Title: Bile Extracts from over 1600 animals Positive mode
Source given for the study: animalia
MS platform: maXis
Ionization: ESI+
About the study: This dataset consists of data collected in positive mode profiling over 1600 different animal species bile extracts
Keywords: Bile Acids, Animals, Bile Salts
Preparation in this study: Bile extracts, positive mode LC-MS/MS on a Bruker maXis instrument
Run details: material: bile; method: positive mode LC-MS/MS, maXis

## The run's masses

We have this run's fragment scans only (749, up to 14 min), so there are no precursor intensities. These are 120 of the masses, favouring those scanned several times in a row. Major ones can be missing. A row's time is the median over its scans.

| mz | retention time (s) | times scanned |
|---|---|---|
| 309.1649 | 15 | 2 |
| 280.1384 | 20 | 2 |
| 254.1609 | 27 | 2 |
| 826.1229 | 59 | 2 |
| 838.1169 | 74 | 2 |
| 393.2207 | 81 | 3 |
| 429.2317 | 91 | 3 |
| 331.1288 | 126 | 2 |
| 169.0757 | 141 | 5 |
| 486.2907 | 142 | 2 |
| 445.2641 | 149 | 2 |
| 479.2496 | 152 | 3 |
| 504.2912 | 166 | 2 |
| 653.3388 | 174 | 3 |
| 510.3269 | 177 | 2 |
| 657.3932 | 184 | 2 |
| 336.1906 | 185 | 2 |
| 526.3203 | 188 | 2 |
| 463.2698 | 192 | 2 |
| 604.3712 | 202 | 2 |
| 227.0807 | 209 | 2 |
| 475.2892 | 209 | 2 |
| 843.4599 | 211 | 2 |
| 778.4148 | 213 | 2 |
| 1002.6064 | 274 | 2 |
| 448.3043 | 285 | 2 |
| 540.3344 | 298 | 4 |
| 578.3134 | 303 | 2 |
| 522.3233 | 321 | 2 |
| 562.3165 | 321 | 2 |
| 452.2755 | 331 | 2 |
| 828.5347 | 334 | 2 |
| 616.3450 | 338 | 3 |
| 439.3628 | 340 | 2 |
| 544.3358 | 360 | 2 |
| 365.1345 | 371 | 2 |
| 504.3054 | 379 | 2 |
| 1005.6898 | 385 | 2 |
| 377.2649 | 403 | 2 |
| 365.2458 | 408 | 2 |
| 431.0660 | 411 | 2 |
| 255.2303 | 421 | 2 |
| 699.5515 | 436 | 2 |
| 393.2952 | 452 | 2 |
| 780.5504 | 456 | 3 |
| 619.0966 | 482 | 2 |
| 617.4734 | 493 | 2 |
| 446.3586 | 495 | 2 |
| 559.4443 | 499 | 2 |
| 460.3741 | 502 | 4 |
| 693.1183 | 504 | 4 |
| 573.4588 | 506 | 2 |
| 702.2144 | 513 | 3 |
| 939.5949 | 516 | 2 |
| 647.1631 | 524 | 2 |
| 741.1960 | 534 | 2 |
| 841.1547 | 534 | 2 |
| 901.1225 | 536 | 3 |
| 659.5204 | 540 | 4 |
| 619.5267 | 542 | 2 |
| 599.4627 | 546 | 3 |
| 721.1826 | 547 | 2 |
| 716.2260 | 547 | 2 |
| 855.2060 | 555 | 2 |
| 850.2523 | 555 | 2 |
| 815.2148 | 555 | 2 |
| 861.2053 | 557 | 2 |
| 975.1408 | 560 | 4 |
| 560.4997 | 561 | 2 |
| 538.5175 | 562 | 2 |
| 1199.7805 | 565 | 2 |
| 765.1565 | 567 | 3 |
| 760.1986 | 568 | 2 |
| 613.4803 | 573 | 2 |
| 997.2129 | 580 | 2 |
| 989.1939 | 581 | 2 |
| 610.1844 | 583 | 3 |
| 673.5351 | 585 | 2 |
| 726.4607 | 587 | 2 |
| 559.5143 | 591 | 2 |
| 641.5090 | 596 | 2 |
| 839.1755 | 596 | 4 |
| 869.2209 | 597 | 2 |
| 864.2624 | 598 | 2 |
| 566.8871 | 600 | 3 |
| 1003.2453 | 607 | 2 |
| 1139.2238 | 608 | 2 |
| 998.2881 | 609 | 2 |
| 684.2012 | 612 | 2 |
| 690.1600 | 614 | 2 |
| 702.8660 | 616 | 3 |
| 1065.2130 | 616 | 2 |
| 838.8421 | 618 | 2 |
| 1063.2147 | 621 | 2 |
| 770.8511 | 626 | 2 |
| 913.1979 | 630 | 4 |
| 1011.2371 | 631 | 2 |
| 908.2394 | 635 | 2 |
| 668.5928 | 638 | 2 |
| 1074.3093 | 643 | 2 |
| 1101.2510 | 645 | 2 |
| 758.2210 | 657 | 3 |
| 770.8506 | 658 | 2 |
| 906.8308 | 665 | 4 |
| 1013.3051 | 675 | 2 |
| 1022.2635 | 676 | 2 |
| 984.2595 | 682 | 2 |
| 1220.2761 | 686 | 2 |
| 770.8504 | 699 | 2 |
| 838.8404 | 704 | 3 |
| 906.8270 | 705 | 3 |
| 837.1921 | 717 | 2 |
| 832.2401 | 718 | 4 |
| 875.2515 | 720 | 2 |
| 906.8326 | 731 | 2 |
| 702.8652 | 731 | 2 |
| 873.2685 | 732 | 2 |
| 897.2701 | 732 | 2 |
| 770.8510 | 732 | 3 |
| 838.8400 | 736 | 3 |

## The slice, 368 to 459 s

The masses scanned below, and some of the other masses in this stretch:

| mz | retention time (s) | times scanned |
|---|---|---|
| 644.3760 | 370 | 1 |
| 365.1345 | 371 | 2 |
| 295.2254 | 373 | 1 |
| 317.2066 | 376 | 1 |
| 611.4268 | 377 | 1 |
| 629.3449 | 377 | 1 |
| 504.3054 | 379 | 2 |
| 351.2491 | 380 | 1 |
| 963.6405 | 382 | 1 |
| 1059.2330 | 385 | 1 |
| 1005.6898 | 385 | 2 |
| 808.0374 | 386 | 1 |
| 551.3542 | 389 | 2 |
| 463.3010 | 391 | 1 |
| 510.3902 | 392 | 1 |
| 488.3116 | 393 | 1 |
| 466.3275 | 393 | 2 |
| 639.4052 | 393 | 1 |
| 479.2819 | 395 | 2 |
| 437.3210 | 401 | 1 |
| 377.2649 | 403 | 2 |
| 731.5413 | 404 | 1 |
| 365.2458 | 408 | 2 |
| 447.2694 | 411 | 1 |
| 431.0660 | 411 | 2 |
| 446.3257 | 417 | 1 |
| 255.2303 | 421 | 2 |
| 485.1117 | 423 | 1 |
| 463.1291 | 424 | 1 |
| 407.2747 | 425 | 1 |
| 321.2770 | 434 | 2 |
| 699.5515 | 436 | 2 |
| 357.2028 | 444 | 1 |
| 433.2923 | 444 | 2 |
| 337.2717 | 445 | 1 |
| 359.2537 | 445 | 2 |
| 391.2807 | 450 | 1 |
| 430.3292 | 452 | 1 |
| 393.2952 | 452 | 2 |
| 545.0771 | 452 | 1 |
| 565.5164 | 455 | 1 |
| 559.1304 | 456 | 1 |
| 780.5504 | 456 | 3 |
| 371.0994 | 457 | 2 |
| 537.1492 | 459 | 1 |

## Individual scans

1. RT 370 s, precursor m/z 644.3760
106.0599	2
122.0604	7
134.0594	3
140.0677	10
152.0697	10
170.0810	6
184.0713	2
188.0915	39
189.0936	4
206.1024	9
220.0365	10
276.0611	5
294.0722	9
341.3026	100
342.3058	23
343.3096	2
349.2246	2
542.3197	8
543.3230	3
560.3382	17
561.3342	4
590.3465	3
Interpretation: Ion C29H59NO12P+, likely [M+H]+ of C29H58NO12P; structure open. Estimated probability 0.95.
Annotated peaks: 561.3342 C25H54O11P+ loss of C4H5NO | 341.3026 C21H41O3+ | 276.0611 C10H15NO6P+ | 206.1024 C8H16NO5+ | 188.0915 C8H14NO4+ | 170.0810 C8H12NO3+ | 152.0697 C8H10NO2+ | 122.0604 C7H8NO+
Chance of each structure for C29H58NO12P [M+H]+: CCCCCCCCCCCCCCCCCC(=O)OCC(O)COP(=O)(O)OCCNCC1(O)OCC(O)C(O)C1O 32% | CCCCCCCCCCCCCCCCCC(=O)OC(CO)COP(=O)(O)OCCNCC1(O)OCC(O)C(O)C1O 17% | none of these 51%

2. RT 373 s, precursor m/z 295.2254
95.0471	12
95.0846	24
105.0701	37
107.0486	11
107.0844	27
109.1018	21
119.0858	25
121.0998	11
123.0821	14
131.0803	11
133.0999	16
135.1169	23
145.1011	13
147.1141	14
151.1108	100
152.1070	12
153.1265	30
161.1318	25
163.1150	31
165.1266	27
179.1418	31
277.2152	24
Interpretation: Ion C18H31O3+, likely [M+H]+ of C18H30O3; structure open. Estimated probability 0.78.
Annotated peaks: 277.2152 C18H29O2+ loss of H2O | 179.1418 C12H19O+ loss of C6H12O2 | 165.1266 C11H17O+ loss of C7H14O2 | 161.1318 C12H17+ loss of C6H14O3 | 153.1265 C10H17O+ loss of C8H14O2 | 151.1108 C10H15O+ loss of C8H16O2 | 145.1011 C11H13+ | 135.1169 C10H15+ loss of C8H16O3 | 133.0999 C10H13+ loss of C8H18O3 | 121.0998 C9H13+ loss of C9H18O3 | 119.0858 C9H11+ loss of C9H20O3 | 109.1018 C8H13+ loss of C10H18O3 | 107.0844 C8H11+ loss of C10H20O3 | 107.0486 C7H7O+ loss of C11H24O2 | 105.0701 C8H9+ loss of C10H22O3 | 95.0846 C7H11+ | 95.0471 C6H7O+

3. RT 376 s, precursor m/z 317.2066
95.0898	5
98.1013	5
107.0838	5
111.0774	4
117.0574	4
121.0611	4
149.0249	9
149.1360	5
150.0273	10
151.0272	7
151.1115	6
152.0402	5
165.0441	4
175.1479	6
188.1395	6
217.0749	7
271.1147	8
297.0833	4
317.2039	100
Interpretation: Comes out with scan 2, and together they fit one molecule, C18H30O3, as [M+H]+ there and [M+Na]+ here. The ion is then C18H30NaO3+.

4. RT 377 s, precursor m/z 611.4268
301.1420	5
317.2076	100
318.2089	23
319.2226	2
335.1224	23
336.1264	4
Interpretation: Appears at about the same time as scan 2, and together they fit one molecule, C18H30O3, as [M+H]+ there and [2M+Na]+ here. A weak lead: FA 18:3;O, C18H30O3, [2M+Na]+. This ion alone may not settle the call. Estimated probability 0.51.

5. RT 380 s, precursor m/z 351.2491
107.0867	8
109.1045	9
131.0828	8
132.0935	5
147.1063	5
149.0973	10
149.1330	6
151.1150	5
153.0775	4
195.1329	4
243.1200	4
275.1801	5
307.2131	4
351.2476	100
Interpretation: Tentative composition C21H35O4+. This ion alone may not settle the call.

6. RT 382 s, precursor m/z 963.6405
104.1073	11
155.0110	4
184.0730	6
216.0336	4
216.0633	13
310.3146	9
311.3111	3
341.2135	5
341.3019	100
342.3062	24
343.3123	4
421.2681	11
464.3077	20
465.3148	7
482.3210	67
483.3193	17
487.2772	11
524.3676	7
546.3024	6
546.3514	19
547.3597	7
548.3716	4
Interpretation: The ion is C46H97N2O14P2+. Estimated probability 0.95. Class: Glycerophospholipids.
Annotated peaks: 546.3024 C23H49NO11P+ | 341.3019 C21H41O3+ | 184.0730 C5H15NO4P+ | 104.1073 C5H14NO+

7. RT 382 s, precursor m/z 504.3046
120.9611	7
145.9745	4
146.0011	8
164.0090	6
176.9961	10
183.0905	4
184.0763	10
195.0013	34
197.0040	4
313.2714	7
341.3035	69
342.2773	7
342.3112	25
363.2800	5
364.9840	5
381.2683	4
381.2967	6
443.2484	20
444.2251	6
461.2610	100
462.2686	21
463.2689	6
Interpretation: The ion is C23H48NNaO7P+. Estimated probability 0.99. Class: Glycerophospholipids.
Annotated peaks: 461.2610 C21H43NaO7P+ loss of C2H5N | 443.2484 C21H41NaO6P+ loss of C2H7NO | 381.2967 C21H42NaO4+ loss of C2H6NO3P | 341.3035 C21H41O3+ loss of C2H7NNaO4P | 313.2714 C19H37O3+ loss of C4H11NNaO4P | 195.0013 C3H9NaO6P+ | 184.0763 C12H10NO+ | 146.0011 C4H5NO3P+

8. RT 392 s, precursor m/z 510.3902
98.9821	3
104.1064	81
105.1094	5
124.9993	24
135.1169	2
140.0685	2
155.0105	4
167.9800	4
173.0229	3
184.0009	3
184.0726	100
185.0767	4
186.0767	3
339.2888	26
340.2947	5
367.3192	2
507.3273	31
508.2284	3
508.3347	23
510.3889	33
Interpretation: Likely the lipid LPC O-18:0 (C26H56NO6P, [M+H]+). Estimated probability 0.71.
Annotated peaks: 510.3889 C26H57NO6P+ precursor | 184.0726 C5H15NO4P+ | 124.9993 C2H6O4P+ | 104.1064 C5H14NO+

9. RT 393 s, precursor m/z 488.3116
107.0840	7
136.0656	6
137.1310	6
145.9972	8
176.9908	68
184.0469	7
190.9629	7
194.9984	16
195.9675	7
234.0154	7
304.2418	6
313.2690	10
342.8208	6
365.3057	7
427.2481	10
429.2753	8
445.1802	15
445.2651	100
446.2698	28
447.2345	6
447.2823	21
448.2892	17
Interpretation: A weak lead: LPE O-18:1, C23H48NO6P, [M+Na]+. Estimated probability 0.54.
Annotated peaks: 445.2651 C21H43NaO6P+ loss of C2H5N | 176.9908 C3H7NaO5P+ | 145.9972 C2H6NNaO3P+

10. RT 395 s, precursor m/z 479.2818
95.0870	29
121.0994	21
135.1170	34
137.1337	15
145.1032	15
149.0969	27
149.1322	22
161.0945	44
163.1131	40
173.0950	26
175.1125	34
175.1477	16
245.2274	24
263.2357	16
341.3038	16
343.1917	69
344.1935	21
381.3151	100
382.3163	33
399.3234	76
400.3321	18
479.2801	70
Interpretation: Tentative composition C27H43O5S+. Estimated probability 0.69.
Annotated peaks: 479.2801 C27H43O5S+ precursor | 399.3234 C27H43O2+ loss of SO3 | 381.3151 C27H41O+ loss of H2O4S | 263.2357 C18H31O+ | 175.1477 C13H19+ | 175.1125 C12H15O+ | 173.0950 C12H13O+ | 163.1131 C8H19OS+ | 161.0945 C11H13O+ | 149.1322 C11H17+ | 149.0969 C10H13O+ | 145.1032 C8H17S+ | 137.1337 C10H17+ | 135.1170 C10H15+ | 121.0994 C9H13+
Chance of each structure for C27H42O5S [M+H]+: CC(CCCC(C)C1CCC2C3C=CC4=CC(=O)CCC4(C)C3CCC12C)COS(=O)(=O)O (in silico) 11% | none of these 89%

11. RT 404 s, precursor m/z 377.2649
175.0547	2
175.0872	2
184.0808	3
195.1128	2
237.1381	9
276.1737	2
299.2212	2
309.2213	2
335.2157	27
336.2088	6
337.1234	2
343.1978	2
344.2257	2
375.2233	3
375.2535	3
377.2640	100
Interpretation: Tentative composition C23H37O4+. This scan alone may not settle the call.

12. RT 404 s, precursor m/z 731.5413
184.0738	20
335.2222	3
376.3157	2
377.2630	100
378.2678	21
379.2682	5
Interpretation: The ion is C42H76NaO8+. Estimated probability 0.94.
Annotated peaks: 377.2630 C21H38NaO4+

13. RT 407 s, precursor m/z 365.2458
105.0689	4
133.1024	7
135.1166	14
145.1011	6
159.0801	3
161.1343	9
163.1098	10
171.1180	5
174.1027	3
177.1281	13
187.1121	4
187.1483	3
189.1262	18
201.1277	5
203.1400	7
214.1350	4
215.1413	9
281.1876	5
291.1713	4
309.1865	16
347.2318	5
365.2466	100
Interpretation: Tentative formulas, best first: C25H33O2+, score 0.90. Under C25H33O2+: assigned product ions: 309.1865 C21H25O2+, 291.1713 C21H23O+, 281.1876 C20H25O+, 215.1413 C15H19O+, 201.1277 C14H17O+, 189.1262 C13H17O+, 187.1483 C14H19+, 187.1121 C13H15O+, 177.1281 C12H17O+, 171.1180 C13H15+, 163.1098 C11H15O+, 159.0801 C11H11O+, 145.1011 C11H13+, 135.1166 C10H15+, 133.1024 C10H13+, 105.0689 C8H9+. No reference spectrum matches. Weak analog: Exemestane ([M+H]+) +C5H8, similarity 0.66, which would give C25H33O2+.

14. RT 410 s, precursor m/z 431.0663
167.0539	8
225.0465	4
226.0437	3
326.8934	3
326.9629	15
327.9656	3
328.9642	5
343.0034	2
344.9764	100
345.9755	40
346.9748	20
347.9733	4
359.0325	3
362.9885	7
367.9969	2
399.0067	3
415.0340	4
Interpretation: Likely inorganic or metal-containing ion. Estimated probability 0.80.

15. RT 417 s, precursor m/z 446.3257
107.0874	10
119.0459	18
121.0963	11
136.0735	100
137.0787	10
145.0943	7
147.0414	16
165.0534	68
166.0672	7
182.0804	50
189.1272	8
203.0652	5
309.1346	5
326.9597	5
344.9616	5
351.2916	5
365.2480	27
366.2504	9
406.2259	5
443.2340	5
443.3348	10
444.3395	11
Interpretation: The ion is C27H44NO4+. Estimated probability 1.00. Class: Carboxylic acids and derivatives.
Annotated peaks: 365.2480 C25H33O2+ | 189.1272 C13H17O+ | 182.0804 C9H12NO3+ | 165.0534 C9H9O3+ | 136.0735 C8H10NO+

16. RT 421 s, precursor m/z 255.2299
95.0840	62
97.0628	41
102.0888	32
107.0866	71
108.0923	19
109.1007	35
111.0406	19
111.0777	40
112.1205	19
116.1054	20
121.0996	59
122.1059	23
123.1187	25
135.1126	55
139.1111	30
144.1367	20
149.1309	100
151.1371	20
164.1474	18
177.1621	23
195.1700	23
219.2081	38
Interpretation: The ion is C16H31O2+. This scan alone may not settle the call. Much of the strong signal is not assigned to this ion.

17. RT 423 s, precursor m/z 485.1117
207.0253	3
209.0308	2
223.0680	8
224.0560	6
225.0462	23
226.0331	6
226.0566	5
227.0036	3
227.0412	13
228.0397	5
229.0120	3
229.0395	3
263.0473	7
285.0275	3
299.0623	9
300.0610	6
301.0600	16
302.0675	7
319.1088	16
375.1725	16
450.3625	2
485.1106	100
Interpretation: Tentative composition C23H21F3N2NaO3S+. This ion alone may not settle the call. Estimated probability 0.89.

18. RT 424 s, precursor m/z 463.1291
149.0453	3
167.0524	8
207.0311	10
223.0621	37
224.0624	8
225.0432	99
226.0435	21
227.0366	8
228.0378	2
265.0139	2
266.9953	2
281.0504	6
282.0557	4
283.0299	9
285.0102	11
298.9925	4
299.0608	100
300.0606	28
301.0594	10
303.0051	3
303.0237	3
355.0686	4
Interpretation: Likely siloxane background ion. Estimated probability 0.92.

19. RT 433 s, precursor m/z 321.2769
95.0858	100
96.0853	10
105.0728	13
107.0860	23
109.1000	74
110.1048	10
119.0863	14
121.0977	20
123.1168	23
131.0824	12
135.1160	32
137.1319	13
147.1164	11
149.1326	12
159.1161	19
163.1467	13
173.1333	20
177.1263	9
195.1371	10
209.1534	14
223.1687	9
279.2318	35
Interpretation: A weak lead: FA 18:3 ester of isopropanol, C21H36O2, [M+H]+. Estimated probability 0.67.
Annotated peaks: 279.2318 C18H31O2+ loss of C3H6 | 223.1687 C14H23O2+ loss of C7H14 | 209.1534 C13H21O2+ loss of C8H16 | 195.1371 C12H19O2+ loss of C9H18 | 177.1263 C12H17O+ loss of C9H20O | 173.1333 C13H17+ | 163.1467 C12H19+ loss of C9H18O2 | 159.1161 C12H15+ | 149.1326 C11H17+ loss of C10H20O2 | 147.1164 C11H15+ loss of C10H22O2 | 137.1319 C10H17+ loss of C11H20O2 | 135.1160 C10H15+ loss of C11H22O2 | 123.1168 C9H15+ loss of C12H22O2 | 119.0863 C9H11+ | 109.1000 C8H13+ | 107.0860 C8H11+ | 95.0858 C7H11+

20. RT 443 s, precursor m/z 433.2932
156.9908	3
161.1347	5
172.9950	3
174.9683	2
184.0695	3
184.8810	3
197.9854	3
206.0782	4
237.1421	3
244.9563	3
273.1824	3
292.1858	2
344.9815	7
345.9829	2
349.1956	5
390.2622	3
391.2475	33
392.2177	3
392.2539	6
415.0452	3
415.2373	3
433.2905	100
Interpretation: Tentative composition C26H41O5+. This ion alone may not settle the call. Estimated probability 0.50.
Annotated peaks: 433.2905 C26H41O5+ precursor | 391.2475 C23H35O5+ loss of C3H6 | 273.1824 C18H25O2+ loss of C8H16O3

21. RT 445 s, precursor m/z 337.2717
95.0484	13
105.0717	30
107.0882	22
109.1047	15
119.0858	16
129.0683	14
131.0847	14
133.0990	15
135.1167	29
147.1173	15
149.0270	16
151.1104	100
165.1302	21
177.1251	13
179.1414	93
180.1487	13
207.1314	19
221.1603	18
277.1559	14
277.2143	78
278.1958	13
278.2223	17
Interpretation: Tentative composition C21H37O3+. Estimated probability 0.90.
Annotated peaks: 277.2143 C18H29O2+ loss of C3H8O | 179.1414 C12H19O+ loss of C9H18O2 | 177.1251 C12H17O+ loss of C9H20O2 | 151.1104 C10H15O+ loss of C11H22O2 | 147.1173 C11H15+ loss of C10H22O3 | 135.1167 C10H15+ | 133.0990 C10H13+ | 131.0847 C10H11+ | 129.0683 C10H9+ | 119.0858 C9H11+ | 95.0484 C6H7O+

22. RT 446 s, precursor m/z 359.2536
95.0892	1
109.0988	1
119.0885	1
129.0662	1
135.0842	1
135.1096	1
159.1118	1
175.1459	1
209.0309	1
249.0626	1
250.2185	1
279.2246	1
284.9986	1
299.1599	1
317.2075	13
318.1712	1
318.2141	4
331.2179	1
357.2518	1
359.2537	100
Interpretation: Tentative composition C21H36NaO3+. This ion alone may not settle the call. Estimated probability 0.85.
Annotated peaks: 317.2075 C18H30NaO3+ loss of C3H6

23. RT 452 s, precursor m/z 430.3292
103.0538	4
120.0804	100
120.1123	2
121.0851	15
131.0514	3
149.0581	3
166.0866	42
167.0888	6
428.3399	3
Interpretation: Ion C27H44NO3+, likely [M+H]+ of C27H43NO3; structure open. Estimated probability 0.99. Class: Carboxylic acids and derivatives.
Annotated peaks: 166.0866 C9H12NO2+ | 120.0804 C8H10N+

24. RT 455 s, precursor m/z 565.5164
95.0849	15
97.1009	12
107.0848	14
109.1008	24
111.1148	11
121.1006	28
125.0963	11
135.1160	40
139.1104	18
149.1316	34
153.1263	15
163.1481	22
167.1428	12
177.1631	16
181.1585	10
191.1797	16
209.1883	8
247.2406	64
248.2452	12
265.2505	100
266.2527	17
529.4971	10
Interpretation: The ion is C36H69O4+. Estimated probability 1.00.
Annotated peaks: 529.4971 C36H65O2+ loss of 2 H2O | 265.2505 C18H33O+ | 247.2406 C18H31+ | 209.1883 C14H25O+ | 191.1797 C14H23+ | 181.1585 C12H21O+ | 177.1631 C13H21+ | 167.1428 C11H19O+ | 163.1481 C12H19+ | 153.1263 C10H17O+ | 149.1316 C11H17+ | 139.1104 C9H15O+ | 135.1160 C10H15+ | 125.0963 C8H13O+ | 121.1006 C9H13+ | 111.1148 C8H15+ | 109.1008 C8H13+ | 107.0848 C8H11+ | 97.1009 C7H13+ | 95.0849 C7H11+

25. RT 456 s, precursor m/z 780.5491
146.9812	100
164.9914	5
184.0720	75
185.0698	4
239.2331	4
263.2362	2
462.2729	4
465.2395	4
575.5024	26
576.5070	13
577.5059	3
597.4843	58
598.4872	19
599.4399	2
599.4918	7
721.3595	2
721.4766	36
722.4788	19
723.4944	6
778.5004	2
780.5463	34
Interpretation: A weak lead: PC 34:2, C42H80NO8P, [M+Na]+. Estimated probability 0.60.
Annotated peaks: 780.5463 C42H80NNaO8P+ precursor | 723.4944 C39H73NaO8P+ loss of C3H7N | 721.4766 C39H71NaO8P+ loss of C3H9N | 164.9914 C2H7NaO5P+ | 146.9812 C2H5NaO4P+

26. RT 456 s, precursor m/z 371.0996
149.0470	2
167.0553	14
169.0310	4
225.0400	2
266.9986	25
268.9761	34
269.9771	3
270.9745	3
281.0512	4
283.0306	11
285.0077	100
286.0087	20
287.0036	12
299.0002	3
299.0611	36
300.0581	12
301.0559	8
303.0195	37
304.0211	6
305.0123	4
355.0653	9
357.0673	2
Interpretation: Likely siloxane background ion. Estimated probability 0.95.

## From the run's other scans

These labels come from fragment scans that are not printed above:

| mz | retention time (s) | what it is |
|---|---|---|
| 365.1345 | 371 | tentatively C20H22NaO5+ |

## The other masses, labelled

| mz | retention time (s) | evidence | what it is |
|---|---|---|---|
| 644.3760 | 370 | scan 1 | probably C29H58NO12P [M+H]+ |
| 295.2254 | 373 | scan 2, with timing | probably [M+H]+ of the molecule that gives 611.4268 (tentatively FA 18:3;O) |
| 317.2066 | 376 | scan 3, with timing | probably [M+Na]+ of the molecule that gives 611.4268 (tentatively FA 18:3;O) |
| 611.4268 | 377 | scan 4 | tentatively FA 18:3;O, C18H30O3 [2M+Na]+ |
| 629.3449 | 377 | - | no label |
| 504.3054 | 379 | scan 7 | C23H48NNaO7P+ |
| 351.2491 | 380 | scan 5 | tentatively C21H35O4+ |
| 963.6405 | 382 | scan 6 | C46H97N2O14P2+ |
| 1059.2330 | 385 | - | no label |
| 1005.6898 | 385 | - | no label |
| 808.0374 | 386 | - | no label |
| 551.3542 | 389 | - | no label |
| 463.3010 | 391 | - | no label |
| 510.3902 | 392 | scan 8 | likely LPC O-18:0, C26H56NO6P [M+H]+ |
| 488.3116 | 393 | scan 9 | tentatively LPE O-18:1, C23H48NO6P [M+Na]+ |
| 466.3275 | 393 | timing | probably [M+H]+ of the molecule that gives 488.3116 (tentatively LPE O-18:1) |
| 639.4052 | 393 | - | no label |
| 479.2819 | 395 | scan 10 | tentatively C27H43O5S+ |
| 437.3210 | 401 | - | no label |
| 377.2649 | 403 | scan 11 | tentatively C23H37O4+ |
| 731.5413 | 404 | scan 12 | C42H76NaO8+ |
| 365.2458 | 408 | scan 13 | no label |
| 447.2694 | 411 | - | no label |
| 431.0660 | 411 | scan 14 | probably an inorganic or metal-containing ion |
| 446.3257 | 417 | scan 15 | C27H44NO4+ |
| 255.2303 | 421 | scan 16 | probably C16H31O2+ (the spectrum may be mixed) |
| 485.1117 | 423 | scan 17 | tentatively C23H21F3N2NaO3S+ |
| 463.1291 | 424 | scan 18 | probably a siloxane background ion |
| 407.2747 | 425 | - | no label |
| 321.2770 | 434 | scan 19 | tentatively FA 18:3 ester of isopropanol, C21H36O2 [M+H]+ |
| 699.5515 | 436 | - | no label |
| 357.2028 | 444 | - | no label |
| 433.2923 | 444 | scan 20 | tentatively C26H41O5+ |
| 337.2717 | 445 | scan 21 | tentatively C21H37O3+ |
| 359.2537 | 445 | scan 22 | tentatively C21H36NaO3+ |
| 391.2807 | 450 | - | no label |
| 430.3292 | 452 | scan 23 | probably C27H43NO3 [M+H]+ |
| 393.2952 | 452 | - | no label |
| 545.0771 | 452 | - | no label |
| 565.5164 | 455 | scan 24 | C36H69O4+ |
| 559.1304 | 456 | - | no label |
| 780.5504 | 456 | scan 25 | tentatively PC 34:2, C42H80NO8P [M+Na]+ |
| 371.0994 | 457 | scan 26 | probably a siloxane background ion |
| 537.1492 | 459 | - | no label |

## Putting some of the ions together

- At 377 s, 3 masses probably come from one molecule, tentatively FA 18:3;O (C18H30O3): 611.4268 [2M+Na]+, 295.2254 [M+H]+ and 317.2066 [M+Na]+.
- At 393 s, 2 masses probably come from one molecule, tentatively LPE O-18:1 (C23H48NO6P): 488.3116 [M+Na]+ and 466.3275 [M+H]+.